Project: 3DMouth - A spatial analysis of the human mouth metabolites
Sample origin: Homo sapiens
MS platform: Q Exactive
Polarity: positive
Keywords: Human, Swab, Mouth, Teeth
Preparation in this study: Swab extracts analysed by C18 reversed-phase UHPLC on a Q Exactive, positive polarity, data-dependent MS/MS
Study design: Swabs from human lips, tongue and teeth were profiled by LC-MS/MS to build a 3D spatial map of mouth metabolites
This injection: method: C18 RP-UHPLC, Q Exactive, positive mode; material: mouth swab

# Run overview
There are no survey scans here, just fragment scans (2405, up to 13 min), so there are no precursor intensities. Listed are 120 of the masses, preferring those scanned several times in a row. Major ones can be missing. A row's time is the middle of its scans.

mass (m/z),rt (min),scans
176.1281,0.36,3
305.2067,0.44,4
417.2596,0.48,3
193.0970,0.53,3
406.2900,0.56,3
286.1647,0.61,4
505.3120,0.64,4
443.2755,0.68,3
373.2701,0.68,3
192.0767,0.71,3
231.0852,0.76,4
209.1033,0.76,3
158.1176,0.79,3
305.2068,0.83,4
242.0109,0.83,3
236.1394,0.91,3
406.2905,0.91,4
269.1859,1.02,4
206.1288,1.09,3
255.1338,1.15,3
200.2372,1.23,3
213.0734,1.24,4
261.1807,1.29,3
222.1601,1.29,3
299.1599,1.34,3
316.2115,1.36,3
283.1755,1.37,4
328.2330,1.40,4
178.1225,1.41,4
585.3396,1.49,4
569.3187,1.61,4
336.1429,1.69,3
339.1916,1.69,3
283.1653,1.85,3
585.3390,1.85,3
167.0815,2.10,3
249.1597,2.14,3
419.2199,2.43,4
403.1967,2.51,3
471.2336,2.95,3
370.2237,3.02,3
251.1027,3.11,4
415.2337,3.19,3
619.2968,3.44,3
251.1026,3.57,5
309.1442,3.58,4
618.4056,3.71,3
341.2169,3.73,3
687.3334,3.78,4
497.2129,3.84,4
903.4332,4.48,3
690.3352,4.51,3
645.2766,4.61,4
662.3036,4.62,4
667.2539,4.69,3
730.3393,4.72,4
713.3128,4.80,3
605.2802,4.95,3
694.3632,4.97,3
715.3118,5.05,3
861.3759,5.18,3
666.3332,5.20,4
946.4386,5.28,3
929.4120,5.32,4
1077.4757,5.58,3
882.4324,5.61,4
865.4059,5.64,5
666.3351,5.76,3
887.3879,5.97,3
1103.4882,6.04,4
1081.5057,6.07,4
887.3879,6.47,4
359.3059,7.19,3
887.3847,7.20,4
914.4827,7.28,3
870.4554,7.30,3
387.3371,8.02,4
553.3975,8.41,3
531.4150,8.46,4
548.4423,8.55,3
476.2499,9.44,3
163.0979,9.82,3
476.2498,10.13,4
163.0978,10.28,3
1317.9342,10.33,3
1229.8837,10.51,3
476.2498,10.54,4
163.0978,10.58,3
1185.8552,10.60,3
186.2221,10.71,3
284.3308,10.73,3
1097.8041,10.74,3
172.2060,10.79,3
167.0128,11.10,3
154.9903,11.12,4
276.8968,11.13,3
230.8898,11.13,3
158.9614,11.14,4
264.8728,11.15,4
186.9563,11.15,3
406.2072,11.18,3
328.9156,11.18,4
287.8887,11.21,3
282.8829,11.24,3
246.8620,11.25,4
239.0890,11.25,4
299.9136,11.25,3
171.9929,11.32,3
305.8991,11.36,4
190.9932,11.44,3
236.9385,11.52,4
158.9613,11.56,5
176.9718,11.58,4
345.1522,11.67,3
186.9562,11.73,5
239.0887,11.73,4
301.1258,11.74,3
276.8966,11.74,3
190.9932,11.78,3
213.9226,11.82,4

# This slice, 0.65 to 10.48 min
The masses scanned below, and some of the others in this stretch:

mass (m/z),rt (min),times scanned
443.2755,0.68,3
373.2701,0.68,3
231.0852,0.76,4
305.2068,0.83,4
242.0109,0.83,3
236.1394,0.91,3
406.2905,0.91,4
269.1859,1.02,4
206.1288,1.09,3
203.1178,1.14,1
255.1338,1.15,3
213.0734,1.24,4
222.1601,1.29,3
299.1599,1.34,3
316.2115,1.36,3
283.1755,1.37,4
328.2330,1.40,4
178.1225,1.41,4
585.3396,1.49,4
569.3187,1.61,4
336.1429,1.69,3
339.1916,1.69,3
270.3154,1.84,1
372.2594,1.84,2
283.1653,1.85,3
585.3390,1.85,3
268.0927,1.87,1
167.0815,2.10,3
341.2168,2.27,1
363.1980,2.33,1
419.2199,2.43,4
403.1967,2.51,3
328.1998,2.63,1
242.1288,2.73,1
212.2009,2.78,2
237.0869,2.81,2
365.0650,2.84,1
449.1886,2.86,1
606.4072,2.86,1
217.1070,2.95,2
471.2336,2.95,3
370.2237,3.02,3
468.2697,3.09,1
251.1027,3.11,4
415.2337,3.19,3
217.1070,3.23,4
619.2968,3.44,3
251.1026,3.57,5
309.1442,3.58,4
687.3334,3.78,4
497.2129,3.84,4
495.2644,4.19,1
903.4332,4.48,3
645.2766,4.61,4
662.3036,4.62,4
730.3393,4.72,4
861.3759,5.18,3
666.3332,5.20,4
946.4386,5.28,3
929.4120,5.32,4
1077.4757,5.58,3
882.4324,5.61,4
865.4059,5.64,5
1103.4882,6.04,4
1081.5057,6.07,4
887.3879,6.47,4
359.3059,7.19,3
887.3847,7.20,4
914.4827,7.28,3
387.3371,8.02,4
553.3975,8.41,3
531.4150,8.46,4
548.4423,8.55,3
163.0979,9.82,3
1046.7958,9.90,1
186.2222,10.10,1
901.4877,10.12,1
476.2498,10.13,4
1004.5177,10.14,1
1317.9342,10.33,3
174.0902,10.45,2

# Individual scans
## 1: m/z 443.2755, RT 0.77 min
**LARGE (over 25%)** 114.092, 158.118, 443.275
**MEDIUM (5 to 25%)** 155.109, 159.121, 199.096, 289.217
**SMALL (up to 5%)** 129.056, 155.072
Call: Formula candidates: C22H39N2O7+ 0.14. Fragments with one fitting formula: 155.109 C9H15O2+.

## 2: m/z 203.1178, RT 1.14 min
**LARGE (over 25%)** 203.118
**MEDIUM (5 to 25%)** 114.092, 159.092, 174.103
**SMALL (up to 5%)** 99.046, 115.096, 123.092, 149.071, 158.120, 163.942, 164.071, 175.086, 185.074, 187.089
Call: Composition C12H15N2O+; not identified further.
Peaks:
m/z 114.092 C6H12NO+ (C6H3N lost)
m/z 123.092 C7H11N2+ (C5H4O lost)
m/z 149.071 C8H9N2O+ (C4H6 lost)
m/z 159.092 C10H11N2+ (C2H4O lost)
m/z 175.086 C10H11N2O+ (C2H4 lost)
m/z 187.089 C11H11N2O+ (CH4 lost)
m/z 203.118 C12H15N2O+ (precursor)

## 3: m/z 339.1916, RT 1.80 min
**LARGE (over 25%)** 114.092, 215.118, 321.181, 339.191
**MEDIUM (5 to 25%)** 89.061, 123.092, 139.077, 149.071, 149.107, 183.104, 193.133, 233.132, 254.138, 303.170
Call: Ion C17H27N2O5+, likely [M+H]+ of C17H26N2O5; structure open. A better scan would help confirm this.
Peaks:
m/z 114.092 C6H12NO+
m/z 123.092 C7H11N2+
m/z 139.077 C8H11O2+
m/z 149.071 C8H9N2O+
m/z 149.107 C9H13N2+
m/z 193.133 C11H17N2O+
m/z 254.138 C13H20NO4+ (C4H7NO lost)
m/z 303.170 C17H23N2O3+ (2 H2O lost)
m/z 321.181 C17H25N2O4+ (H2O lost)
m/z 339.191 C17H27N2O5+ (precursor)

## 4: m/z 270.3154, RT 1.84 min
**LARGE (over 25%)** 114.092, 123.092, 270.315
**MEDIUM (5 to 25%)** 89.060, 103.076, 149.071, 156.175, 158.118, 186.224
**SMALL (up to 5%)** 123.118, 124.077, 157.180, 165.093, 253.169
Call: Tentative composition C18H40N+.

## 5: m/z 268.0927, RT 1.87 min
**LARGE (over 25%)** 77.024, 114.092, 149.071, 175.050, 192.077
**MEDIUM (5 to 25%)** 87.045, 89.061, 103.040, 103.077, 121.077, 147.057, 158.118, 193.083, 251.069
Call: Ion C11H14N3O5+, likely [M+H]+ of C11H13N3O5; structure open. Class: Benzene and substituted derivatives.
Peaks:
m/z 77.024 C2H5O3+
m/z 87.045 C4H7O2+
m/z 89.061 C4H9O2+
m/z 103.040 C4H7O3+
m/z 103.077 C5H11O2+
m/z 121.077 C7H9N2+
m/z 147.057 C8H7N2O+
m/z 149.071 C8H9N2O+
m/z 175.050 C9H7N2O2+ (C2H7NO3 lost)
m/z 192.077 C9H10N3O2+ (C2H4O3 lost)
m/z 251.069 C11H11N2O5+ (NH3 lost)

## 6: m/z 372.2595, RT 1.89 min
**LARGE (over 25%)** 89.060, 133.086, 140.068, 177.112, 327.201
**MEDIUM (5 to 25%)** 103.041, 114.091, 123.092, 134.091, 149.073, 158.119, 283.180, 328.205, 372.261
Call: Ion C16H38NO8+, likely [M+NH4]+ of C16H34O8; structure open. Class: Organooxygen compounds. A better scan would help confirm this.
Peaks:
m/z 89.060 C4H9O2+
m/z 103.041 C4H7O3+
m/z 133.086 C6H13O3+
m/z 158.119 C8H16NO2+
m/z 177.112 C8H17O4+
m/z 327.201 C14H31O8+ (C2H7N lost)
m/z 372.261 C16H38NO8+ (precursor)
Possible structures for C16H34O8 [M+NH4]+ (probability):
CCOCCOCCOCCOCCOCCOCCOCCO, p=0.16
something else, p=0.84

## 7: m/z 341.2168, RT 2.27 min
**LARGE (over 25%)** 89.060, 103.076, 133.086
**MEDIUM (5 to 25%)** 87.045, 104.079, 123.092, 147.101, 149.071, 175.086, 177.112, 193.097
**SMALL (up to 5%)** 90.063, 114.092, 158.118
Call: [M+H]+ of C15H32O8; a weak lead is COCCOCCOCCOCCOCCOCCOCCO or something close to it. Class: Organooxygen compounds.
Peaks:
m/z 87.045 C4H7O2+
m/z 89.060 C4H9O2+
m/z 103.076 C5H11O2+
m/z 133.086 C6H13O3+
m/z 147.101 C7H15O3+
m/z 177.112 C8H17O4+
Possible structures for C15H32O8 [M+H]+ (probability):
COCCOCCOCCOCCOCCOCCOCCO, p=0.40
something else, p=0.60

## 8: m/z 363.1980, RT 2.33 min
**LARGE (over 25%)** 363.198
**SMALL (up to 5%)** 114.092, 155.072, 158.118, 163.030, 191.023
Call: Elutes with scan 7, and together they fit one molecule, C15H32O8, as [M+H]+ there and [M+Na]+ here. So this ion is probably C15H32NaO8+.

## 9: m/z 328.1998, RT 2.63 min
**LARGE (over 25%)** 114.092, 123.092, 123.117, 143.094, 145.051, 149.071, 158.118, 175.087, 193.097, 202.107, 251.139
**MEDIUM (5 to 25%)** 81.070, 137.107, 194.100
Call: No annotation.

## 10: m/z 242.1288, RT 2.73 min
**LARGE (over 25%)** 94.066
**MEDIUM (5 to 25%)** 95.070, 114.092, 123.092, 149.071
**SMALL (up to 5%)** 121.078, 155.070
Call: Ion C14H16N3O+, likely [M+H]+ of C14H15N3O; structure open. Class: Benzene and substituted derivatives.
Peaks:
m/z 94.066 C6H8N+
m/z 114.092 C6H12NO+
m/z 123.092 C7H11N2+
m/z 149.071 C8H9N2O+ (C6H7N lost)
Possible structures for C14H15N3O [M+H]+ (probability):
1-(3-amino-4-methylphenyl)-3-phenylurea, Cc1ccc(NC(=O)Nc2ccccc2)cc1N, p=0.08
1-(3-amino-2-methylphenyl)-3-phenylurea, Cc1c(N)cccc1NC(=O)Nc1ccccc1, p=0.04
1-(5-amino-2-methylphenyl)-3-phenylurea, Cc1ccc(N)cc1NC(=O)Nc1ccccc1, p=0.03
something else, p=0.85

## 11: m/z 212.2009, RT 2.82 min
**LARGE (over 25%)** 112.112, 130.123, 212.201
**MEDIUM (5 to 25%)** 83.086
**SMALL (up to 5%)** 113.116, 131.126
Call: Ion C13H26NO+, likely [M+H]+ of C13H25NO; structure open.
Peaks:
m/z 83.086 C6H11+
m/z 112.112 C7H14N+
m/z 130.123 C7H16NO+ (C6H10 lost)
m/z 212.201 C13H26NO+ (precursor)
Possible structures for C13H25NO [M+H]+ (probability):
N-cyclohexyl-N-methylcyclohexanamine oxide, C[N+]([O-])(C1CCCCC1)C1CCCCC1 (in silico), p=0.09
2-[cyclohexyl(methyl)amino]cyclohexan-1-ol, CN(C1CCCCC1)C1CCCCC1O, p=0.07
something else, p=0.84

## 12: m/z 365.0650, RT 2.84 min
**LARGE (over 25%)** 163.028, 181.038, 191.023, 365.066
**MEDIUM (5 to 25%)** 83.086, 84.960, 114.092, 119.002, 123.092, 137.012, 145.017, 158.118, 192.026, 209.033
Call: Formula candidates: C12H17N2O9S+ 0.15. Fragments with one fitting formula: 83.086 C6H11+.

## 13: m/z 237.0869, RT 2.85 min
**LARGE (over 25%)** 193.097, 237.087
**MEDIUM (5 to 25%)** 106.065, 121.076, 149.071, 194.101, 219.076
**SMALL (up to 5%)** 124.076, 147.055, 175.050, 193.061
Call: Composition C11H13N2O4+; not identified further.
Peaks:
m/z 106.065 C7H8N+
m/z 121.076 C7H9N2+
m/z 147.055 C8H7N2O+ (C3H6O3 lost)
m/z 149.071 C8H9N2O+ (C3H4O3 lost)
m/z 175.050 C9H7N2O2+ (C2H6O2 lost)
m/z 193.061 C9H9N2O3+ (C2H4O lost)
m/z 193.097 C10H13N2O2+ (CO2 lost)
m/z 219.076 C11H11N2O3+ (H2O lost)
m/z 237.087 C11H13N2O4+ (precursor)

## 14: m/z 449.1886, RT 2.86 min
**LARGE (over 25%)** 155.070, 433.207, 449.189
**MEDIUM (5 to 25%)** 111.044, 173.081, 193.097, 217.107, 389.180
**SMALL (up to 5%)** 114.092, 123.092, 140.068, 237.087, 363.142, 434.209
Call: Ion C20H30N2NaO8+, likely [M+Na]+ of C20H30N2O8; structure open. This ion alone may not settle the call.
Peaks:
m/z 111.044 C6H7O2+
m/z 114.092 C6H12NO+
m/z 123.092 C7H11N2+
m/z 140.068 C5H11NNaO2+
m/z 449.189 C20H30N2NaO8+ (precursor)

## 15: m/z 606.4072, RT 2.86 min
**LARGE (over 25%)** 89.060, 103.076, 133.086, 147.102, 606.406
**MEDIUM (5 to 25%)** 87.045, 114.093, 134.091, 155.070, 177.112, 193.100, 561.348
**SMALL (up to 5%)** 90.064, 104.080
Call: Ion C27H60NO13+, likely [M+NH4]+ of C27H56O13; structure open. Class: Organooxygen compounds.
Peaks:
m/z 87.045 C4H7O2+
m/z 89.060 C4H9O2+
m/z 103.076 C5H11O2+
m/z 133.086 C6H13O3+
m/z 147.102 C7H15O3+
m/z 177.112 C8H17O4+
m/z 193.100 C15H13+
m/z 561.348 C25H53O13+ (C2H7N lost)
m/z 606.406 C27H60NO13+ (precursor)
Possible structures for C27H56O13 [M+NH4]+ (probability):
CCOCCOCCOCCOCCOCCOCCOCCOCCOCCOCCOCCOCCOC, p=0.40
CCCOCCOCCOCCOCCOCCOCCOCCOCCOCCOCCOCCOCCO, p=0.06
something else, p=0.54

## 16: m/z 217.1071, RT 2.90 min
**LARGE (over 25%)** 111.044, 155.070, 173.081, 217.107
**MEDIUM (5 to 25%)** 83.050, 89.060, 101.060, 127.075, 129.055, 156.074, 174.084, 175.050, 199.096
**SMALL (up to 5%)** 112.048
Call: Composition C10H17O5+; not identified further.
Peaks:
m/z 83.050 C5H7O+
m/z 89.060 C4H9O2+
m/z 101.060 C5H9O2+
m/z 111.044 C6H7O2+
m/z 127.075 C7H11O2+ (C3H6O3 lost)
m/z 129.055 C6H9O3+ (C4H8O2 lost)
m/z 199.096 C10H15O4+ (H2O lost)
m/z 217.107 C10H17O5+ (precursor)

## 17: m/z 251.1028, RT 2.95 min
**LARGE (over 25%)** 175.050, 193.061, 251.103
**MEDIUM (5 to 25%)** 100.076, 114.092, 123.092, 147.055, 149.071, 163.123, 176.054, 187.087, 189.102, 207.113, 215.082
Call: Ion C12H15N2O4+, likely [M+H]+ of C12H14N2O4; structure open.
Peaks:
m/z 100.076 C5H10NO+
m/z 114.092 C6H12NO+
m/z 123.092 C7H11N2+
m/z 147.055 C8H7N2O+
m/z 149.071 C8H9N2O+
m/z 163.123 C10H15N2+ (C2O4 lost)
m/z 175.050 C9H7N2O2+ (C3H8O2 lost)
m/z 187.087 C11H11N2O+ (CH2O2 + H2O lost)
m/z 189.102 C11H13N2O+ (CH2O3 lost)
m/z 193.061 C9H9N2O3+ (C3H6O lost)
m/z 207.113 C11H15N2O2+ (CO2 lost)
m/z 215.082 C12H11N2O2+ (2 H2O lost)
m/z 251.103 C12H15N2O4+ (precursor)

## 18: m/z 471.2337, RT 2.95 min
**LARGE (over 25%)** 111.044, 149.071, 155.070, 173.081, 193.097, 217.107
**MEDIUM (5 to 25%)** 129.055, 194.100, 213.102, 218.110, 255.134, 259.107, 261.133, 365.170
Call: Ion C22H35N2O9+, likely [M+H]+ of C22H34N2O9; structure open.
Peaks:
m/z 111.044 C6H7O2+
m/z 129.055 C6H9O3+
m/z 149.071 C8H9N2O+
m/z 193.097 C10H13N2O2+
m/z 213.102 C13H13N2O+
m/z 217.107 C10H17O5+
m/z 255.134 C12H19N2O4+
m/z 259.107 C14H15N2O3+
m/z 261.133 C12H21O6+
m/z 365.170 C18H25N2O6+

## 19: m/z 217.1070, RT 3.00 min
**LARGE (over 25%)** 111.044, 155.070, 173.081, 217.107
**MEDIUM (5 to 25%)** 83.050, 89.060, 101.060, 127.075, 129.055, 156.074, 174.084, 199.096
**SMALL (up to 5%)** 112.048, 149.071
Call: Composition C10H17O5+; not identified further.
Peaks:
m/z 83.050 C5H7O+
m/z 89.060 C4H9O2+
m/z 101.060 C5H9O2+
m/z 111.044 C6H7O2+
m/z 127.075 C7H11O2+ (C3H6O3 lost)
m/z 129.055 C6H9O3+ (C4H8O2 lost)
m/z 199.096 C10H15O4+ (H2O lost)
m/z 217.107 C10H17O5+ (precursor)

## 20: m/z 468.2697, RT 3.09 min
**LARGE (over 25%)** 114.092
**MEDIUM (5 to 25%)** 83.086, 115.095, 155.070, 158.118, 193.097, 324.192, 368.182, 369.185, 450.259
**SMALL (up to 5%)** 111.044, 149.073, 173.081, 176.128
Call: Ion C23H38N3O7+, likely [M+H]+ of C23H37N3O7; structure open. Class: Benzene and substituted derivatives.
Peaks:
m/z 83.086 C6H11+
m/z 114.092 C6H12NO+
m/z 158.118 C8H16NO2+
m/z 193.097 C10H13N2O2+
m/z 324.192 C16H26N3O4+
m/z 368.182 C17H26N3O6+
m/z 450.259 C23H36N3O6+ (H2O lost)

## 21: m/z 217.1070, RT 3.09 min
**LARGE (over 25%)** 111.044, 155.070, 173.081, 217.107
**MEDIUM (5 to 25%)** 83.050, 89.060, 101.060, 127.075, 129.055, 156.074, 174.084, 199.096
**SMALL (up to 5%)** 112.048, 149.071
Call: Composition C10H17O5+; not identified further.
Peaks:
m/z 83.050 C5H7O+
m/z 89.060 C4H9O2+
m/z 101.060 C5H9O2+
m/z 111.044 C6H7O2+
m/z 127.075 C7H11O2+ (C3H6O3 lost)
m/z 129.055 C6H9O3+ (C4H8O2 lost)
m/z 199.096 C10H15O4+ (H2O lost)
m/z 217.107 C10H17O5+ (precursor)

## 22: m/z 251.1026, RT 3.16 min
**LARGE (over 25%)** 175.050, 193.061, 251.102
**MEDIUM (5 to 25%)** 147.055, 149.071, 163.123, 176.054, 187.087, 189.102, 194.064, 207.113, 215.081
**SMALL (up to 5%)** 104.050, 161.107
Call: Ion C12H15N2O4+, likely [M+H]+ of C12H14N2O4; structure open.
Peaks:
m/z 104.050 C7H6N+
m/z 147.055 C8H7N2O+
m/z 149.071 C8H9N2O+
m/z 161.107 C10H13N2+ (C2H2O4 lost)
m/z 163.123 C10H15N2+ (C2O4 lost)
m/z 175.050 C9H7N2O2+ (C3H8O2 lost)
m/z 187.087 C11H11N2O+ (CH2O2 + H2O lost)
m/z 189.102 C11H13N2O+ (CH2O3 lost)
m/z 193.061 C9H9N2O3+ (C3H6O lost)
m/z 207.113 C11H15N2O2+ (CO2 lost)
m/z 215.081 C12H11N2O2+ (2 H2O lost)
m/z 251.102 C12H15N2O4+ (precursor)

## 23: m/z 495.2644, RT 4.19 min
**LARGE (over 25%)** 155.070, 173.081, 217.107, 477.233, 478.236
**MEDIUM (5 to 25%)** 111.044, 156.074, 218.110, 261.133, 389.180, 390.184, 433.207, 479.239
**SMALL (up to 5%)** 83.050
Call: Ion C22H40NO11+, likely [M+NH4]+ of C22H36O11; structure open. Class: Carboxylic acids and derivatives. What was isolated is the M+1 isotope of that ion.

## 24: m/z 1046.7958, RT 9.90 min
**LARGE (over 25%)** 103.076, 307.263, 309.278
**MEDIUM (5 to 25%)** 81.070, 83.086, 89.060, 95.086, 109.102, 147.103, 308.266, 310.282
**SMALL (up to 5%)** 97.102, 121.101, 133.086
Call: Fragments with one fitting formula: 89.060 C4H9O2+, 83.086 C6H11+.

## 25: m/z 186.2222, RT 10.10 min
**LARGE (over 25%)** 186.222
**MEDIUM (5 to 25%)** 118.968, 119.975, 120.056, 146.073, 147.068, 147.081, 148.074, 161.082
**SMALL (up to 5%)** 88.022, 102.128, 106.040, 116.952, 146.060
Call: Tentative composition C12H28N+. May be an in-source fragment.

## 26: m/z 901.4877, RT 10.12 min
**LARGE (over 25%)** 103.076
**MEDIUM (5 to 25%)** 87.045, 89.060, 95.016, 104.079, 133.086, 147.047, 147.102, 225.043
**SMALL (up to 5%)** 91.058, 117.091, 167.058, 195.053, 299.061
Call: Fragments with one fitting formula: 89.060 C4H9O2+, 87.045 C4H7O2+.

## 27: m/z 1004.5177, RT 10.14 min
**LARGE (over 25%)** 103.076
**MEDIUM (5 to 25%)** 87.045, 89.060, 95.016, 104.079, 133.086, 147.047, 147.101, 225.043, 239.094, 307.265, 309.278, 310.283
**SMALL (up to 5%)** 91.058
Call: Fragments with one fitting formula: 89.060 C4H9O2+, 87.045 C4H7O2+.

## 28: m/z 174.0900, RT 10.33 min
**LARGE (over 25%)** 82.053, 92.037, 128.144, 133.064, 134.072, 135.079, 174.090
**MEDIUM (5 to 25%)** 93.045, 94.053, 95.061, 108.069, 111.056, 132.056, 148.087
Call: No annotation.

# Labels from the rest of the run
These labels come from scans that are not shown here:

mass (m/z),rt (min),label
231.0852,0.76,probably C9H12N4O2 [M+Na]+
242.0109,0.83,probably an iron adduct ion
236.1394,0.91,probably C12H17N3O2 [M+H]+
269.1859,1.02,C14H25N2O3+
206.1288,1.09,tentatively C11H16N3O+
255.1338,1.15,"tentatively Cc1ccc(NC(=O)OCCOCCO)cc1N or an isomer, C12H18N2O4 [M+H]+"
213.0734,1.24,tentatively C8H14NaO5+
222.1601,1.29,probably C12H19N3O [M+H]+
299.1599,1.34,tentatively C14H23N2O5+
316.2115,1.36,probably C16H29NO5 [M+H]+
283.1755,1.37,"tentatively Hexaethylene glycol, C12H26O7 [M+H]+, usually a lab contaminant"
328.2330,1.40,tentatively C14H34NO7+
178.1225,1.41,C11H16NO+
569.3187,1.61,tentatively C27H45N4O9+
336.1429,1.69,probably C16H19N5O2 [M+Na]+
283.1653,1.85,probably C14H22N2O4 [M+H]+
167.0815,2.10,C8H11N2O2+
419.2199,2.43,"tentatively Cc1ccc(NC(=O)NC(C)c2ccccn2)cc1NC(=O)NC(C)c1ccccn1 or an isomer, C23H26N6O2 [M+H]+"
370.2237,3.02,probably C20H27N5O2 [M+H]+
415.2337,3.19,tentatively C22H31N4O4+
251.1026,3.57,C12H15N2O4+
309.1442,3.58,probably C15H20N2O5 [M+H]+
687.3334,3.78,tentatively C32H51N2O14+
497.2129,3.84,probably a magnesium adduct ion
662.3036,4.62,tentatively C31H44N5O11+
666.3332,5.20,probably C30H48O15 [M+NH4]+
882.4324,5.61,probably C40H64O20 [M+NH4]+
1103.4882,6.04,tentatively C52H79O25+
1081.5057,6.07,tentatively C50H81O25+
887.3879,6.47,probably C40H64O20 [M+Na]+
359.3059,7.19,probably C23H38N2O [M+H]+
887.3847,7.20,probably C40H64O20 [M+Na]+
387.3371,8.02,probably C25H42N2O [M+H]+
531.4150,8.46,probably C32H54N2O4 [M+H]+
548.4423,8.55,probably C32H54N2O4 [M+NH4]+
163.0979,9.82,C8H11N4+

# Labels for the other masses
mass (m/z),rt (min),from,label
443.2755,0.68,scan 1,unlabelled
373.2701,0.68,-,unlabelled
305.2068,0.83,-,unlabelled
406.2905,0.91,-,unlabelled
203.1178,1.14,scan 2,C12H15N2O+
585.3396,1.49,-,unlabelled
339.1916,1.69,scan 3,probably C17H26N2O5 [M+H]+
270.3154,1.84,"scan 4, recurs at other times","tentatively C18H40N+ (perhaps background, or a peak's tail)"
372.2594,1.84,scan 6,probably C16H34O8 [M+NH4]+
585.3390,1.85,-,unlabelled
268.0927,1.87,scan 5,probably C11H13N3O5 [M+H]+
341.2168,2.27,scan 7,"tentatively COCCOCCOCCOCCOCCOCCOCCO or an isomer, C15H32O8 [M+H]+, usually a lab contaminant"
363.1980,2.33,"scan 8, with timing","probably [M+Na]+ of the molecule that gives 341.2168 (tentatively COCCOCCOCCOCCOCCOCCOCCO or an isomer), usually a lab contaminant"
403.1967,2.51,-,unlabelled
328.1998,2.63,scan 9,unlabelled
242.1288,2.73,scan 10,probably C14H15N3O [M+H]+
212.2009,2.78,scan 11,probably C13H25NO [M+H]+
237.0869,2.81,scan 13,C11H13N2O4+
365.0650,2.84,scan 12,unlabelled
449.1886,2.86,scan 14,probably C20H30N2O8 [M+Na]+
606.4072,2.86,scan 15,"probably C27H56O13 [M+NH4]+, in a PEG-type series, so probably a contaminant"
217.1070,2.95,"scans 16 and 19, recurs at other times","C10H17O5+ (perhaps background, or a peak's tail)"
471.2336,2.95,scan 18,probably C22H34N2O9 [M+H]+
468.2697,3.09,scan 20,probably C23H37N3O7 [M+H]+
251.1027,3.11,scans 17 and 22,probably C12H14N2O4 [M+H]+
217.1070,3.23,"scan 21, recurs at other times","C10H17O5+ (perhaps background, or a peak's tail)"
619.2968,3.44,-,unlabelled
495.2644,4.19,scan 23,perhaps an isotope peak of C22H40NO11+
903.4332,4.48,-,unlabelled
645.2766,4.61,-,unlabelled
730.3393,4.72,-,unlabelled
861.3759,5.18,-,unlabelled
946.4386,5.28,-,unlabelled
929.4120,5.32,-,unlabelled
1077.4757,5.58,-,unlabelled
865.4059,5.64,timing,probably [M+H]+ of the molecule that gives 882.4324 (C40H64O20)
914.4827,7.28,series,"likely a PEG-type polymer or detergent, in a series with steps of C2H4O"
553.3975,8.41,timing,probably [M+Na]+ of the molecule that gives 531.4150 (C32H54N2O4)
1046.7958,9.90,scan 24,unlabelled
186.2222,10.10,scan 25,tentatively C12H28N+
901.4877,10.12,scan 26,unlabelled
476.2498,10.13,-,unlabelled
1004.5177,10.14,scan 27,unlabelled
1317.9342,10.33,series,"likely a PEG-type polymer or detergent, in a series with steps of C2H4O"
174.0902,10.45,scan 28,unlabelled

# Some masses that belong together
- At 2.27 min, 2 masses probably come from one molecule, tentatively COCCOCCOCCOCCOCCOCCOCCO or an isomer (C15H32O8), usually a lab contaminant: 341.2168 [M+H]+ and 363.1980 [M+Na]+.
- At 5.61 min, 2 masses probably come from one molecule, C40H64O20: 882.4324 [M+NH4]+ and 865.4059 [M+H]+.
- At 8.46 min, 2 masses probably come from one molecule, C32H54N2O4: 531.4150 [M+H]+ and 553.3975 [M+Na]+.